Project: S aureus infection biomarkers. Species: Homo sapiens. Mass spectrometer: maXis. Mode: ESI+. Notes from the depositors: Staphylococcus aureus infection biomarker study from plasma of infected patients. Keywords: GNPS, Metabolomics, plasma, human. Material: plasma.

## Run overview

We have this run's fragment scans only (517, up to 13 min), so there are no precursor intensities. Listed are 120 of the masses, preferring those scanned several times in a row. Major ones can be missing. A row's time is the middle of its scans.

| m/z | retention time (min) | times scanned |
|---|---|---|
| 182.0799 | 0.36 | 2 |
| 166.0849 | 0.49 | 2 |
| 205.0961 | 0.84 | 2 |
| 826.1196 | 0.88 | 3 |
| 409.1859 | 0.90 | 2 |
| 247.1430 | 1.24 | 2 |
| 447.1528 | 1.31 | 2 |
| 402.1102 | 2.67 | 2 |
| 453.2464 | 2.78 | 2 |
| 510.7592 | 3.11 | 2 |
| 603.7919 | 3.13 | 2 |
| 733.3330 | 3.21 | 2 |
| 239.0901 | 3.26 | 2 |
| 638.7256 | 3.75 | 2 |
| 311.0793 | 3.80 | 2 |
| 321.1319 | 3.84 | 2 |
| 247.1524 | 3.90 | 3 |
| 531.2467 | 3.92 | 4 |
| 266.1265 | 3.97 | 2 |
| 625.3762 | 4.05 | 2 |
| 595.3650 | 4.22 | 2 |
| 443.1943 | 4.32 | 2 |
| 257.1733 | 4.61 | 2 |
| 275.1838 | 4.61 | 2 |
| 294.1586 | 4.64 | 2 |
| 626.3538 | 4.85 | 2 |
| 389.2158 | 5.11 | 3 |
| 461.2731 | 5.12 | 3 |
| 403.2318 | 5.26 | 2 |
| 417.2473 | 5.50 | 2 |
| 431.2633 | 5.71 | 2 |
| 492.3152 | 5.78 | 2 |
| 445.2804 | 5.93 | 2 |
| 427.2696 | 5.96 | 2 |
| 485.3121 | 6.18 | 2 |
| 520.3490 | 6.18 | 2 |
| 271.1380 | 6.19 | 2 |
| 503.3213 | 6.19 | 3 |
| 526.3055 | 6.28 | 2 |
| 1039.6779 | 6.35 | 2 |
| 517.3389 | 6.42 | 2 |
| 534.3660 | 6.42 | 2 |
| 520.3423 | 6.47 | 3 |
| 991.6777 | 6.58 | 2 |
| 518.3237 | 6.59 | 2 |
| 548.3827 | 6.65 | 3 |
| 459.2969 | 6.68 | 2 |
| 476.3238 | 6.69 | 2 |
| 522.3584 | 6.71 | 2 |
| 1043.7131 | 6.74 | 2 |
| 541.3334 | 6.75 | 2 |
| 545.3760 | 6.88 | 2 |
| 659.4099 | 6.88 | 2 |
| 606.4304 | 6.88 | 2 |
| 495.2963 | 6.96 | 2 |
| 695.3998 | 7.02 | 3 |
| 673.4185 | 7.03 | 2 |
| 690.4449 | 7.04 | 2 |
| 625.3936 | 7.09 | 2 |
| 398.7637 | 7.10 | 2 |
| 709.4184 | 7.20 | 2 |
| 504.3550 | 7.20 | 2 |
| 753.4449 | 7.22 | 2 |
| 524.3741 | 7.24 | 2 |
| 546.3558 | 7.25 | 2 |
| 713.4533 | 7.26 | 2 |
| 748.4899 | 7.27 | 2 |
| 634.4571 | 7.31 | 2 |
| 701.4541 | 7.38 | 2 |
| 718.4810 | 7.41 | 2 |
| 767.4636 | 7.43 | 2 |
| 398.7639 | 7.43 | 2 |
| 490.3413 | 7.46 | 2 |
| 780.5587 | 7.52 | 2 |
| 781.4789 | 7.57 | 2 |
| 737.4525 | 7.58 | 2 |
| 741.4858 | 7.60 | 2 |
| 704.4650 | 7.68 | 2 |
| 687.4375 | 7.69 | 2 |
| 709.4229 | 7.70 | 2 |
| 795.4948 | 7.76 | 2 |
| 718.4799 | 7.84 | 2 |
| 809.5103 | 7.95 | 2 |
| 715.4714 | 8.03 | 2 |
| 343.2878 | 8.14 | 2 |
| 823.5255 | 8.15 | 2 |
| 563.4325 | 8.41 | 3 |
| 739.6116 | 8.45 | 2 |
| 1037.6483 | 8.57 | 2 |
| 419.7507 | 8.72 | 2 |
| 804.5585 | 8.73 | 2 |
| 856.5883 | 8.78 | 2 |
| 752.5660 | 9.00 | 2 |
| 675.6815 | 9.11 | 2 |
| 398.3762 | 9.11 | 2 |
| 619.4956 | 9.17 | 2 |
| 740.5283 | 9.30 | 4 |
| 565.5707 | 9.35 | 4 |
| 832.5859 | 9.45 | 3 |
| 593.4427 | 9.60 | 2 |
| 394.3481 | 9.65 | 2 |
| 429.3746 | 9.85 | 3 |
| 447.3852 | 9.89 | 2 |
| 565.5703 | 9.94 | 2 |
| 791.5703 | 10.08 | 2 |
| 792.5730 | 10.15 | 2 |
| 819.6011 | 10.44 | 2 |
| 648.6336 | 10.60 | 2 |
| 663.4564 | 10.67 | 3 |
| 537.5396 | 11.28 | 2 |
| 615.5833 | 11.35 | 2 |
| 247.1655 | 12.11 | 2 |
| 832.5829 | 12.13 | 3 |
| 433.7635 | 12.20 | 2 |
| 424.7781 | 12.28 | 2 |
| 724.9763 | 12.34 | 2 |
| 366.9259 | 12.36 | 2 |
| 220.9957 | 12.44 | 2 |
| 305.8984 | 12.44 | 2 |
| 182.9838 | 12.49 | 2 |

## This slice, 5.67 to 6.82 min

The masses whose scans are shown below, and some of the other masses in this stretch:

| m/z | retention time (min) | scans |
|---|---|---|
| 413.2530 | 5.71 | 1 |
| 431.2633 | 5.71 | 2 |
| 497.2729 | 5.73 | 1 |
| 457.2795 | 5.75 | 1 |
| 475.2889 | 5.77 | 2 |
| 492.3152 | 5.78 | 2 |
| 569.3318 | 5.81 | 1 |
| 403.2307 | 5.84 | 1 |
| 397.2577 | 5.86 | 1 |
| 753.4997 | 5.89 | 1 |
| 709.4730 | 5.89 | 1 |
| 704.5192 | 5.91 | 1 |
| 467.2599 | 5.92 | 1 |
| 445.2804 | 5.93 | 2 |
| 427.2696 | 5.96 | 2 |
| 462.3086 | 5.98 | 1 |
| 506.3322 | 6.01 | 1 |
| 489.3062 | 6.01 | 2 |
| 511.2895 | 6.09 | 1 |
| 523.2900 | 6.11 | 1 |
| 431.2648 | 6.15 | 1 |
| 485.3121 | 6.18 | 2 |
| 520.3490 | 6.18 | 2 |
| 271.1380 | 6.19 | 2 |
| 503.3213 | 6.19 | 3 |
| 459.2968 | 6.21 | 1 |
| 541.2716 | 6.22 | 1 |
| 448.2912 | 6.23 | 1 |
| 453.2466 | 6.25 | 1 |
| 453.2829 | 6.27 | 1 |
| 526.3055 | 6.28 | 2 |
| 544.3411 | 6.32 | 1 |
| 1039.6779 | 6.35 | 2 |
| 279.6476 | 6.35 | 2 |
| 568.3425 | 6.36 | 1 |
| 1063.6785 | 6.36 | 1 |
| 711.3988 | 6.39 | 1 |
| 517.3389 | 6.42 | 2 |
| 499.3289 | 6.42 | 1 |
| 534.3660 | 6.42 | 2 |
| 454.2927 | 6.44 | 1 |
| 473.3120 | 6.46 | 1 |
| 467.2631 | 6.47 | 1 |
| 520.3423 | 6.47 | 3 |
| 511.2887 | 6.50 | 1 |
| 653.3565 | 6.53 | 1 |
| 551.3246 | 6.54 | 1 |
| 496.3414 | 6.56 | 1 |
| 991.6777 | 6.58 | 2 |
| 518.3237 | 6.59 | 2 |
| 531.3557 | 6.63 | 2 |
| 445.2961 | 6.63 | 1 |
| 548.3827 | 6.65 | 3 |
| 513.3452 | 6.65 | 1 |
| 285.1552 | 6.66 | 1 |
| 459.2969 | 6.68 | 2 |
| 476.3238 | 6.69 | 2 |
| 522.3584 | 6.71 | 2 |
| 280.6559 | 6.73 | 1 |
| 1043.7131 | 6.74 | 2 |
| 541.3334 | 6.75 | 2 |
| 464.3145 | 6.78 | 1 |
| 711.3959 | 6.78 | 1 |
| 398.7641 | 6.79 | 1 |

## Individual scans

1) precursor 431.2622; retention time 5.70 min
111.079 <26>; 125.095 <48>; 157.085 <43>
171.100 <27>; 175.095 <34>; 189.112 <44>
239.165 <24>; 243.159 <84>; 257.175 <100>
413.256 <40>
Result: C22H39O8+; most likely C22H38O8 as [M+H]+. No structure assigned. Estimated probability 0.98.
Peak formulas, by exact mass: 413.256 C22H37O7+ (H2O lost); 257.175 C14H25O4+; 243.159 C13H23O4+; 239.165 C14H23O3+; 189.112 C9H17O4+; 175.095 C8H15O4+; 171.100 C9H15O3+; 157.085 C8H13O3+; 125.095 C8H13O+; 111.079 C7H11O+
Candidates for C22H38O8 [M+H]+, with the chance of each: CC(C)(COC(=O)CCCCCCCC(=O)O)COC(=O)CCCCCCC(=O)O (in silico): 0.19; other: 0.81

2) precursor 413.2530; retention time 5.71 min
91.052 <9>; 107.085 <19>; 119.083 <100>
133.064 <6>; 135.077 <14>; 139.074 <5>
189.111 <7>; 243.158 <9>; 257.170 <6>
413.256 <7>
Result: Appears at about the same time as scan 1, and together they fit one molecule, C22H38O8, as [M+H]+ there and [M+H-H2O]+ here. That would make the ion C22H37O7+.

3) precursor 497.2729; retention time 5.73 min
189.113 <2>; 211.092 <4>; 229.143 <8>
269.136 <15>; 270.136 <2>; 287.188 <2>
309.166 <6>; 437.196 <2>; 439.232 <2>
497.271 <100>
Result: C24H42NaO9+; most likely C24H42O9 as [M+Na]+. No structure assigned. This ion alone may not settle the call. Estimated probability 0.89.
Peak formulas, by exact mass: 497.271 precursor; 229.143 C12H21O4+; 211.092 C9H16NaO4+; 189.113 C9H17O4+

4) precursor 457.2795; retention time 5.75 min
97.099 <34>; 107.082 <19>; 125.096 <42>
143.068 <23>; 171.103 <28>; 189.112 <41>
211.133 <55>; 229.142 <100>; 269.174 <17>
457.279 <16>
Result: Tentative composition C24H41O8+. Estimated probability 0.55.
Peak formulas, by exact mass: 457.279 precursor; 269.174 C15H25O4+; 229.142 C12H21O4+; 211.133 C12H19O3+; 189.112 C9H17O4+; 171.103 C9H15O3+; 143.068 C7H11O3+; 125.096 C8H13O+; 97.099 C7H13+

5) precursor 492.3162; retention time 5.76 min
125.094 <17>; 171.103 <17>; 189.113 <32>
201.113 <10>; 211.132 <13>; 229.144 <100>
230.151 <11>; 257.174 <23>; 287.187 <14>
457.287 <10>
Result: Comes out with scan 3, and the two masses fit one molecule, C24H42O9, as [M+Na]+ there and [M+NH4]+ here. The ion is then C24H46NO9+.
Peak formulas, by exact mass: 287.187 C15H27O5+; 257.174 C14H25O4+; 229.144 C12H21O4+; 211.132 C12H19O3+; 201.113 C10H17O4+; 189.113 C9H17O4+; 171.103 C9H15O3+; 125.094 C8H13O+

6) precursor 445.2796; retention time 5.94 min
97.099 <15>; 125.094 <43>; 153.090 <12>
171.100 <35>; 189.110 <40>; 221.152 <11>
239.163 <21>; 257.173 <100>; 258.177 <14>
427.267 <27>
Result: C23H41O8+; most likely C23H40O8 as [M+H]+. No structure assigned. Estimated probability 0.99.
Peak formulas, by exact mass: 427.267 C23H39O7+ (H2O lost); 257.173 C14H25O4+; 239.163 C14H23O3+; 221.152 C14H21O2+; 189.110 C9H17O4+; 171.100 C9H15O3+; 153.090 C9H13O2+; 125.094 C8H13O+; 97.099 C7H13+
Candidates for C23H40O8 [M+H]+, with the chance of each: CC(C)(COC(=O)CCCCCCCC(=O)O)COC(=O)CCCCCCCC(=O)O (in silico): 0.14; O=C(O)CCCCCCCC(=O)OCCCCCOC(=O)CCCCCCCC(=O)O (in silico): 0.04; other: 0.82

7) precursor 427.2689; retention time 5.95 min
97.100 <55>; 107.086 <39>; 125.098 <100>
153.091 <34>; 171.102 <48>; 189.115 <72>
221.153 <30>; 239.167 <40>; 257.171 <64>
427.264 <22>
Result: Comes out with scan 6, and the two masses fit one molecule, C23H40O8, as [M+H]+ there and [M+H-H2O]+ here. Going by this scan only: Fragments with one fitting formula: 107.086 C8H11+, 97.100 C7H13+.

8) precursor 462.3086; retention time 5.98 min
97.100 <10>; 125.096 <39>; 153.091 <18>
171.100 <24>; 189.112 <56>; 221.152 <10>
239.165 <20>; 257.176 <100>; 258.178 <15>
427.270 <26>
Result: Comes out with scan 6, and the two masses fit one molecule, C23H40O8, as [M+H]+ there and [M+NH4]+ here. So this ion is probably C23H44NO8+.
Peak formulas, by exact mass: 427.270 C23H39O7+ (H2O + NH3 lost); 257.176 C14H25O4+; 239.165 C14H23O3+; 221.152 C14H21O2+; 189.112 C9H17O4+; 171.100 C9H15O3+; 153.091 C9H13O2+; 125.096 C8H13O+; 97.100 C7H13+
Candidates for C23H40O8 [M+NH4]+, with the chance of each: CC(C)(COC(=O)CCCCCCCC(=O)O)COC(=O)CCCCCCCC(=O)O (in silico): 0.14; other: 0.86

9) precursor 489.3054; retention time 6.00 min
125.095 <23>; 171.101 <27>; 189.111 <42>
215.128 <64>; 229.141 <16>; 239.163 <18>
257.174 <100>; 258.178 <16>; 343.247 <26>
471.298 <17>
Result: C25H45O9+; most likely C25H44O9 as [M+H]+. No structure assigned. Estimated probability 0.93.
Peak formulas, by exact mass: 471.298 C25H43O8+ (H2O lost); 343.247 C19H35O5+; 257.174 C14H25O4+; 239.163 C14H23O3+; 229.141 C12H21O4+; 215.128 C11H19O4+; 189.111 C9H17O4+; 171.101 C9H15O3+; 125.095 C8H13O+

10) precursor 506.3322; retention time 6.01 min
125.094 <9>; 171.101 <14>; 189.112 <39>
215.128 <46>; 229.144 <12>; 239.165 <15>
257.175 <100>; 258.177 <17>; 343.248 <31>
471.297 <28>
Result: Appears at about the same time as scan 9, and together they fit one molecule, C25H44O9, as [M+H]+ there and [M+NH4]+ here. The ion is then C25H48NO9+.
Peak formulas, by exact mass: 471.297 C25H43O8+ (H2O + NH3 lost); 343.248 C19H35O5+; 257.175 C14H25O4+; 215.128 C11H19O4+; 189.112 C9H17O4+; 171.101 C9H15O3+; 125.094 C8H13O+

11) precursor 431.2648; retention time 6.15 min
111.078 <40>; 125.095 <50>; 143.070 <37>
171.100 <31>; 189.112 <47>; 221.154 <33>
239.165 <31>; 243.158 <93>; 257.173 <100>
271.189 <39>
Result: C22H39O8+; most likely C22H38O8 as [M+H]+. No structure assigned. Estimated probability 0.93.
Peak formulas, by exact mass: 271.189 C15H27O4+; 257.173 C14H25O4+; 243.158 C13H23O4+; 239.165 C14H23O3+; 221.154 C14H21O2+; 189.112 C9H17O4+; 171.100 C9H15O3+; 143.070 C7H11O3+; 125.095 C8H13O+
Candidates for C22H38O8 [M+H]+, with the chance of each: CC(C)(COC(=O)CCCCCCCC(=O)O)COC(=O)CCCCCCC(=O)O (in silico): 0.19; other: 0.81

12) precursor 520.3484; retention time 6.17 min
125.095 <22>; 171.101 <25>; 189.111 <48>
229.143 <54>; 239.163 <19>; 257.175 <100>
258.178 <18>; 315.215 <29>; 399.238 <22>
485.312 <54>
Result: Tentative composition C26H50NO9+. Estimated probability 0.54.
Peak formulas, by exact mass: 485.312 C26H45O8+ (H2O + NH3 lost); 315.215 C17H31O5+; 257.175 C14H25O4+; 239.163 C14H23O3+; 229.143 C12H21O4+; 189.111 C9H17O4+; 171.101 C9H15O3+; 125.095 C8H13O+

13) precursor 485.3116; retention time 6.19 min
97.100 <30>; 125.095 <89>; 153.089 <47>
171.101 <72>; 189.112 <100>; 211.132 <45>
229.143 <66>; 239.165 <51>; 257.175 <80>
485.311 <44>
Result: Tentative composition C26H45O8+. Estimated probability 0.70.
Peak formulas, by exact mass: 485.311 precursor; 257.175 C14H25O4+; 239.165 C14H23O3+; 229.143 C12H21O4+; 211.132 C12H19O3+; 189.112 C9H17O4+; 171.101 C9H15O3+; 153.089 C9H13O2+; 125.095 C8H13O+; 97.100 C7H13+

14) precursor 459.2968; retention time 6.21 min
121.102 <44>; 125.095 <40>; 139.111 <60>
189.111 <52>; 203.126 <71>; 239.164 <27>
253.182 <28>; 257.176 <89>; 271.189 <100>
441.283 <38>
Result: C24H43O8+; most likely C24H42O8 as [M+H]+. No structure assigned. Estimated probability 0.94. Likely class: Fatty Acyls.
Peak formulas, by exact mass: 441.283 C24H41O7+ (H2O lost); 271.189 C15H27O4+; 257.176 C14H25O4+; 239.164 C14H23O3+; 203.126 C10H19O4+; 189.111 C9H17O4+; 139.111 C9H15O+; 125.095 C8H13O+; 121.102 C9H13+
Candidates for C24H42O8 [M+H]+, with the chance of each: COC(=O)CCCCCCCC(=O)OCC(C)(C)COC(=O)CCCCCCCC(=O)O (in silico): 0.19; other: 0.81

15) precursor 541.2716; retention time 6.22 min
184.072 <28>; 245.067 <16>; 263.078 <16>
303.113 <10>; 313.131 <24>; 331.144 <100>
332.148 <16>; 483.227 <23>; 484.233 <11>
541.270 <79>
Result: Tentative formulas, best first: C21H41N4O12+ 0.30; C33H37N2O5+ 0.17.

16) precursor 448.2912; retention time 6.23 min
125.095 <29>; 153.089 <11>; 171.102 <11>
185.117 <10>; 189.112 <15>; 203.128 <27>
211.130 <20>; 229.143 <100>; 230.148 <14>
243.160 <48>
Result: Appears at about the same time as scan 11, and together they fit one molecule, C22H38O8, as [M+H]+ there and [M+NH4]+ here. The ion is then C22H42NO8+.
Peak formulas, by exact mass: 243.160 C13H23O4+; 229.143 C12H21O4+; 211.130 C12H19O3+; 203.128 C10H19O4+; 189.112 C9H17O4+; 185.117 C10H17O3+; 171.102 C9H15O3+; 153.089 C9H13O2+; 125.095 C8H13O+

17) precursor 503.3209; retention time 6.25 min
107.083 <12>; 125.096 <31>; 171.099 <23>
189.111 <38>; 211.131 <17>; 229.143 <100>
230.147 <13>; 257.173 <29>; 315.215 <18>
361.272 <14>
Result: C26H47O9+; most likely C26H46O9 as [M+H]+. No structure assigned. Estimated probability 0.75.
Peak formulas, by exact mass: 361.272 C23H37O3+; 315.215 C17H31O5+; 257.173 C14H25O4+; 229.143 C12H21O4+; 211.131 C12H19O3+; 189.111 C9H17O4+; 171.099 C9H15O3+; 125.096 C8H13O+

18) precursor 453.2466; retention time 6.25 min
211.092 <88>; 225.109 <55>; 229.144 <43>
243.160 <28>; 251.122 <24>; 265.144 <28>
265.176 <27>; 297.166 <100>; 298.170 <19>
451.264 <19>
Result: C22H38NaO8+; most likely C22H38O8 as [M+Na]+. No structure assigned. This ion alone may not settle the call. Estimated probability 0.92.
Peak formulas, by exact mass: 265.144 C15H21O4+; 251.122 C12H20NaO4+; 243.160 C13H23O4+; 229.144 C12H21O4+; 211.092 C9H16NaO4+

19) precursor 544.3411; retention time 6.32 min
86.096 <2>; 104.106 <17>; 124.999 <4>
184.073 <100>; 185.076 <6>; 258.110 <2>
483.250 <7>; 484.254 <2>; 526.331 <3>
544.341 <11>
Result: Level 3: LPC 20:4 | C28H50NO7P | [M+H]+.
Peak formulas, by exact mass: 544.341 precursor; 124.999 C2H6O4P+; 104.106 C5H14NO+

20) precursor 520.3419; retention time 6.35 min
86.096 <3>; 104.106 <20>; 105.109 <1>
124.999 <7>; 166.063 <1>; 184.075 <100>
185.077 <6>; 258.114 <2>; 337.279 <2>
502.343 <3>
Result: [M+H]+ of LPC 18:2, C26H50NO7P (rule-based lipid annotation).
Peak formulas, by exact mass: 124.999 C2H6O4P+; 104.106 C5H14NO+

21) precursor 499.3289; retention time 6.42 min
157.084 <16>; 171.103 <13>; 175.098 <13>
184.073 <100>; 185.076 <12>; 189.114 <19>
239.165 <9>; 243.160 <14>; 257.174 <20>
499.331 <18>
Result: Composition C26H48N2O5P+; not identified further. This ion alone may not settle the call. Estimated probability 0.91.

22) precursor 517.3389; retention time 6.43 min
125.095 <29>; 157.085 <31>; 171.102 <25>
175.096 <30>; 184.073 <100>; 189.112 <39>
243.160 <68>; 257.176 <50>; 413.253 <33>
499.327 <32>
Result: C26H50N2O6P+; most likely C26H49N2O6P as [M+H]+. No structure assigned. Estimated probability 0.92.
Peak formulas, by exact mass: 499.327 C26H48N2O5P+ (H2O lost); 413.253 C21H38N2O4P+; 157.085 C8H13O3+; 125.095 C8H13O+

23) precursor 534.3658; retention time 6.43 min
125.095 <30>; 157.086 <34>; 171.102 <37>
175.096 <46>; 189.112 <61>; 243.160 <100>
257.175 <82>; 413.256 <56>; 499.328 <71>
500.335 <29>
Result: Comes out with scan 22, and the two masses fit one molecule, C26H49N2O6P, as [M+H]+ there and [M+NH4]+ here. Without that clue: Tentative composition C27H52NO9+. Estimated probability 0.90.
Peak formulas, by exact mass: 499.328 C27H47O8+ (H2O + NH3 lost); 257.175 C14H25O4+; 243.160 C13H23O4+; 189.112 C9H17O4+; 175.096 C8H15O4+; 171.102 C9H15O3+; 157.086 C8H13O3+; 125.095 C8H13O+

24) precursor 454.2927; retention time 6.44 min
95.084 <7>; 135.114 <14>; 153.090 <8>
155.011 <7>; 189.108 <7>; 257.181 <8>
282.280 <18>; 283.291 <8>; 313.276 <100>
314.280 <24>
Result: Lipid: LPE 16:0 (C21H44NO7P, [M+H]+).
Peak formulas, by exact mass: 313.276 C19H37O3+; 282.280 C18H36NO+; 153.090 C9H13O2+; 95.084 C7H11+

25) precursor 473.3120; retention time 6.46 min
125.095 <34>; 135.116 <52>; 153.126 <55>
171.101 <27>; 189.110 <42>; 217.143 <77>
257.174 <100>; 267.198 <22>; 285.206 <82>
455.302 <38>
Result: Mass differences fit H2O to 455.302. Tentative formulas, best first: C26H41N4O4+ 0.12; C24H42N4NaO4+ 0.11.

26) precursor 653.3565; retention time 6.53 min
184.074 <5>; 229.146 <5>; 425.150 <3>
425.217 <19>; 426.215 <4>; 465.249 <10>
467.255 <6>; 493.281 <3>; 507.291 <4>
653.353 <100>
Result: Mass differences fit C6H10O4 to 507.291.

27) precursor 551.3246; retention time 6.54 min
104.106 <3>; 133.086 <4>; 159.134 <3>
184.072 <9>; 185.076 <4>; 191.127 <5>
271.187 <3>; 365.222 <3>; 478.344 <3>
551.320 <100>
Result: Fragments with one fitting formula: 104.106 C5H14NO+. Often a marker: 104.106 (choline); isomers are possible.

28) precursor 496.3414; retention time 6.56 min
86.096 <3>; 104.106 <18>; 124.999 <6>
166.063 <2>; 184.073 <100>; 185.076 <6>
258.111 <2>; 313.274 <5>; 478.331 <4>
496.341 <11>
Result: Level 3: LPC 16:0 | C24H50NO7P | [M+H]+.
Peak formulas, by exact mass: 496.341 precursor; 313.274 C19H37O3+; 124.999 C2H6O4P+; 104.106 C5H14NO+

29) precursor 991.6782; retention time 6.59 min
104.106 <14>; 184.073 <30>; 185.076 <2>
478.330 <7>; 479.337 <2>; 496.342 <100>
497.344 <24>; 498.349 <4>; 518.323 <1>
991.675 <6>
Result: Appears at about the same time as scan 28, and together they fit one molecule, C24H50NO7P, as [M+H]+ there and [2M+H]+ here. So this ion is probably C48H101N2O14P2+.
Peak formulas, by exact mass: 991.675 precursor; 104.106 C5H14NO+

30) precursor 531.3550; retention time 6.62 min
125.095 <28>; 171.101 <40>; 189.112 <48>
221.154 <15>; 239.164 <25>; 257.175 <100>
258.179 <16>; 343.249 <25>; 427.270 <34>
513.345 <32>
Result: Tentative composition C28H51O9+. Estimated probability 0.56.
Peak formulas, by exact mass: 513.345 C28H49O8+ (H2O lost); 427.270 C23H39O7+; 343.249 C19H35O5+; 257.175 C14H25O4+; 239.164 C14H23O3+; 221.154 C14H21O2+; 189.112 C9H17O4+; 171.101 C9H15O3+; 125.095 C8H13O+
Candidates for C28H50O9 [M+H]+, with the chance of each: CC(C)(CO)COC(=O)CCCCCCCC(=O)OCC(C)(C)COC(=O)CCCCCCCC(=O)O (in silico): 0.10; other: 0.90

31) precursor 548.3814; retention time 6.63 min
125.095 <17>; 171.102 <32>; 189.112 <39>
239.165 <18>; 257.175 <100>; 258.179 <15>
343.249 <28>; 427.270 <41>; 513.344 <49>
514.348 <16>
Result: C28H54NO9+; most likely C28H50O9 as [M+NH4]+. No structure assigned. Estimated probability 0.74.
Peak formulas, by exact mass: 513.344 C28H49O8+ (H2O + NH3 lost); 343.249 C19H35O5+; 257.175 C14H25O4+; 239.165 C14H23O3+; 189.112 C9H17O4+; 171.102 C9H15O3+; 125.095 C8H13O+

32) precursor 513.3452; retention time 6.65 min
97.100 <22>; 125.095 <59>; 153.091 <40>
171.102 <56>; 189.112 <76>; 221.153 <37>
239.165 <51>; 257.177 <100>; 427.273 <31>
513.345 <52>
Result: Appears at about the same time as scan 31, and together they fit one molecule, C28H50O9, as [M+NH4]+ there and [M+H-H2O]+ here. That would make the ion C28H49O8+.
Peak formulas, by exact mass: 513.345 precursor; 257.177 C14H25O4+; 239.165 C14H23O3+; 221.153 C14H21O2+; 189.112 C9H17O4+; 171.102 C9H15O3+; 153.091 C9H13O2+; 125.095 C8H13O+; 97.100 C7H13+

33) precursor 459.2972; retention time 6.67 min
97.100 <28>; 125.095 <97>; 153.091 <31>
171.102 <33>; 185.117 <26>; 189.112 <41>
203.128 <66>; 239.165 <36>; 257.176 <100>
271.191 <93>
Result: C24H43O8+; most likely C24H42O8 as [M+H]+. No structure assigned. Estimated probability 0.99.
Peak formulas, by exact mass: 271.191 C15H27O4+; 257.176 C14H25O4+; 239.165 C14H23O3+; 203.128 C10H19O4+; 189.112 C9H17O4+; 185.117 C10H17O3+; 171.102 C9H15O3+; 153.091 C9H13O2+; 125.095 C8H13O+; 97.100 C7H13+
Candidates for C24H42O8 [M+H]+, with the chance of each: COC(=O)CCCCCCCC(=O)OCC(C)(C)COC(=O)CCCCCCCC(=O)O (in silico): 0.19; other: 0.81

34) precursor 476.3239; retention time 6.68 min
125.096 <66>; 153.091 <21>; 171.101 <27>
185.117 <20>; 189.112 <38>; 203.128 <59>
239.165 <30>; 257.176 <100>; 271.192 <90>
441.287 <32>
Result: Comes out with scan 33, and together they fit one molecule, C24H42O8, as [M+H]+ there and [M+NH4]+ here. That would make the ion C24H46NO8+.
Peak formulas, by exact mass: 441.287 C24H41O7+ (H2O + NH3 lost); 271.192 C15H27O4+; 239.165 C14H23O3+; 203.128 C10H19O4+; 189.112 C9H17O4+; 185.117 C10H17O3+; 171.101 C9H15O3+; 153.091 C9H13O2+; 125.096 C8H13O+

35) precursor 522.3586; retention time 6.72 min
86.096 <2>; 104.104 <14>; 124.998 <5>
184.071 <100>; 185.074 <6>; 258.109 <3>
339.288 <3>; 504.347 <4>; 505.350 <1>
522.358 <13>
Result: C26H52NO7P, seen as [M+H]+: LPC 18:1.
Peak formulas, by exact mass: 522.358 precursor; 504.347 C26H51NO6P+ (H2O lost); 339.288 C21H39O3+; 124.998 C2H6O4P+; 86.096 C5H12N+

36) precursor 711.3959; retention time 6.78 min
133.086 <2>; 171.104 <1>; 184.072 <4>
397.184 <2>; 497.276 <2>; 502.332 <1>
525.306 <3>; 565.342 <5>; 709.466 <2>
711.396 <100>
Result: Not annotated.

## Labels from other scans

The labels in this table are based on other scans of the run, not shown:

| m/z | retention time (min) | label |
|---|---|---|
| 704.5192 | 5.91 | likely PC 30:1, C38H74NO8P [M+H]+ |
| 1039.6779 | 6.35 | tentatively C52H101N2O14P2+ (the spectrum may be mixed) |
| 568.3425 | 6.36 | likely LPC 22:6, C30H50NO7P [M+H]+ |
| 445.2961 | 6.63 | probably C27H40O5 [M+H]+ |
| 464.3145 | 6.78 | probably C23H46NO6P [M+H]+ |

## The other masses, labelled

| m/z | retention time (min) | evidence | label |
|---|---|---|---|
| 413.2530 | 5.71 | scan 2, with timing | probably [M+H-H2O]+ of the molecule that gives 431.2633 (C22H38O8) |
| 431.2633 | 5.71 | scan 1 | probably C22H38O8 [M+H]+ |
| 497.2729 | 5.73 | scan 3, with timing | probably [M+Na]+ of the molecule that gives 492.3152 (C24H42O9) |
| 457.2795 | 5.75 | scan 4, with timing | probably [M+H-H2O]+ of the molecule that gives 492.3152 (C24H42O9) |
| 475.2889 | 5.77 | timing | probably [M+H]+ of the molecule that gives 492.3152 (C24H42O9) |
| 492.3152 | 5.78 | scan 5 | probably C24H42O9 [M+NH4]+ |
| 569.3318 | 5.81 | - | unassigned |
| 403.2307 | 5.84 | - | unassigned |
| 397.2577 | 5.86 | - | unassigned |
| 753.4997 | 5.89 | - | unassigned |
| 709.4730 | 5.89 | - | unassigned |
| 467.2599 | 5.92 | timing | probably [M+Na]+ of the molecule that gives 445.2804 (C23H40O8) |
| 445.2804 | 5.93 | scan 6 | probably C23H40O8 [M+H]+ |
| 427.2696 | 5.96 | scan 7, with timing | probably [M+H-H2O]+ of the molecule that gives 445.2804 (C23H40O8) |
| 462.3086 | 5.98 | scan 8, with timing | probably [M+NH4]+ of the molecule that gives 445.2804 (C23H40O8) |
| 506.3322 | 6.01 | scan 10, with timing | probably [M+NH4]+ of the molecule that gives 489.3062 (C25H44O9) |
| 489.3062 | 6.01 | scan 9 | probably C25H44O9 [M+H]+ |
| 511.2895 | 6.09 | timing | probably [M+Na]+ of the molecule that gives 489.3062 (C25H44O9) |
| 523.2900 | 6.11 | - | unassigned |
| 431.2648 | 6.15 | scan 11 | probably C22H38O8 [M+H]+ |
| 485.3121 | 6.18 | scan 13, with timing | probably [M+H-H2O]+ of the molecule that gives 503.3213 (C26H46O9) |
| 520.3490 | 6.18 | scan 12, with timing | probably [M+NH4]+ of the molecule that gives 503.3213 (C26H46O9) |
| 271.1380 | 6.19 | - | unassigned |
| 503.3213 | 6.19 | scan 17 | probably C26H46O9 [M+H]+ |
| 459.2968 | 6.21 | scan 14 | probably C24H42O8 [M+H]+ |
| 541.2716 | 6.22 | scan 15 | unassigned |
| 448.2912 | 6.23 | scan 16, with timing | probably [M+NH4]+ of the molecule that gives 431.2648 (C22H38O8) |
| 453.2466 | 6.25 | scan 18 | probably C22H38O8 [M+Na]+ |
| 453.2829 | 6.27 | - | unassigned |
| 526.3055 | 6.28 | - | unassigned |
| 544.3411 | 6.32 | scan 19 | LPC 20:4, C28H50NO7P [M+H]+ |
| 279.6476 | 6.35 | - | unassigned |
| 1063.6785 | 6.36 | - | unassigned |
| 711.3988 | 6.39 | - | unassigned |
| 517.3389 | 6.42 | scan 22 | probably C26H49N2O6P [M+H]+ |
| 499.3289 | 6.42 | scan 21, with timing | probably [M+H-H2O]+ of the molecule that gives 517.3389 (C26H49N2O6P) |
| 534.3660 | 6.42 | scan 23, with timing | tentatively C27H52NO9+, though it may just be [M+NH4]+ of the molecule that gives 517.3389 (C26H49N2O6P) |
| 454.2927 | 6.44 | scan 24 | LPE 16:0, C21H44NO7P [M+H]+ |
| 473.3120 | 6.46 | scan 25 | unassigned |
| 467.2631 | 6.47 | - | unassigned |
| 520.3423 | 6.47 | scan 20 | LPC 18:2, C26H50NO7P [M+H]+ |
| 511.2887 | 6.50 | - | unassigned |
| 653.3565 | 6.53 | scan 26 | unassigned |
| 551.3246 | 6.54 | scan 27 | unassigned |
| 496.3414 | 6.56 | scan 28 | LPC 16:0, C24H50NO7P [M+H]+ |
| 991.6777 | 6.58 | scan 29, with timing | probably [2M+H]+ of the molecule that gives 496.3414 (LPC 16:0) |
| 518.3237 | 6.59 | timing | probably [M+Na]+ of the molecule that gives 496.3414 (LPC 16:0) |
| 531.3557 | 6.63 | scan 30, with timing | probably [M+H]+ of the molecule that gives 548.3827 (C28H50O9) |
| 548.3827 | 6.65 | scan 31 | probably C28H50O9 [M+NH4]+ |
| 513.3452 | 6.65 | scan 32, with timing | probably [M+H-H2O]+ of the molecule that gives 548.3827 (C28H50O9) |
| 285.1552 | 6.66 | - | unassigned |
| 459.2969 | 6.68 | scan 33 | probably C24H42O8 [M+H]+ |
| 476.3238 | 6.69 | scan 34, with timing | probably [M+NH4]+ of the molecule that gives 459.2969 (C24H42O8) |
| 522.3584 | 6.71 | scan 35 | putatively LPC 18:1, C26H52NO7P [M+H]+ |
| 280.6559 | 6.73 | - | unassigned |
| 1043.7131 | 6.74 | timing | probably [2M+H]+ of the molecule that gives 522.3584 (putatively LPC 18:1) |
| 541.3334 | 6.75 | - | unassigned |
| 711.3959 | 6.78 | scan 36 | unassigned |
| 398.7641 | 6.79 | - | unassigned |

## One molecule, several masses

- At 5.71 min, 2 masses probably come from one molecule, C22H38O8: 431.2633 [M+H]+ and 413.2530 [M+H-H2O]+.
- At 5.78 min, 4 masses probably come from one molecule, C24H42O9: 492.3152 [M+NH4]+, 475.2889 [M+H]+, 497.2729 [M+Na]+ and 457.2795 [M+H-H2O]+.
- At 5.93 min, 4 masses probably come from one molecule, C23H40O8: 445.2804 [M+H]+, 467.2599 [M+Na]+, 462.3086 [M+NH4]+ and 427.2696 [M+H-H2O]+.
- At 6.01 min, 3 masses probably come from one molecule, C25H44O9: 489.3062 [M+H]+, 511.2895 [M+Na]+ and 506.3322 [M+NH4]+.
- At 6.15 min, 2 masses probably come from one molecule, C22H38O8: 431.2648 [M+H]+ and 448.2912 [M+NH4]+.
- At 6.19 min, 3 masses probably come from one molecule, C26H46O9: 503.3213 [M+H]+, 520.3490 [M+NH4]+ and 485.3121 [M+H-H2O]+.
- At 6.42 min, 2 masses probably come from one molecule, C26H49N2O6P: 517.3389 [M+H]+ and 499.3289 [M+H-H2O]+.
- At 6.56 min, 3 masses probably come from one molecule, LPC 16:0 (C24H50NO7P): 496.3414 [M+H]+, 518.3237 [M+Na]+ and 991.6777 [2M+H]+.
- At 6.65 min, 3 masses probably come from one molecule, C28H50O9: 548.3827 [M+NH4]+, 531.3557 [M+H]+ and 513.3452 [M+H-H2O]+.
- At 6.68 min, 2 masses probably come from one molecule, C24H42O8: 459.2969 [M+H]+ and 476.3238 [M+NH4]+.
- At 6.71 min, 2 masses probably come from one molecule, putatively LPC 18:1 (C26H52NO7P): 522.3584 [M+H]+ and 1043.7131 [2M+H]+.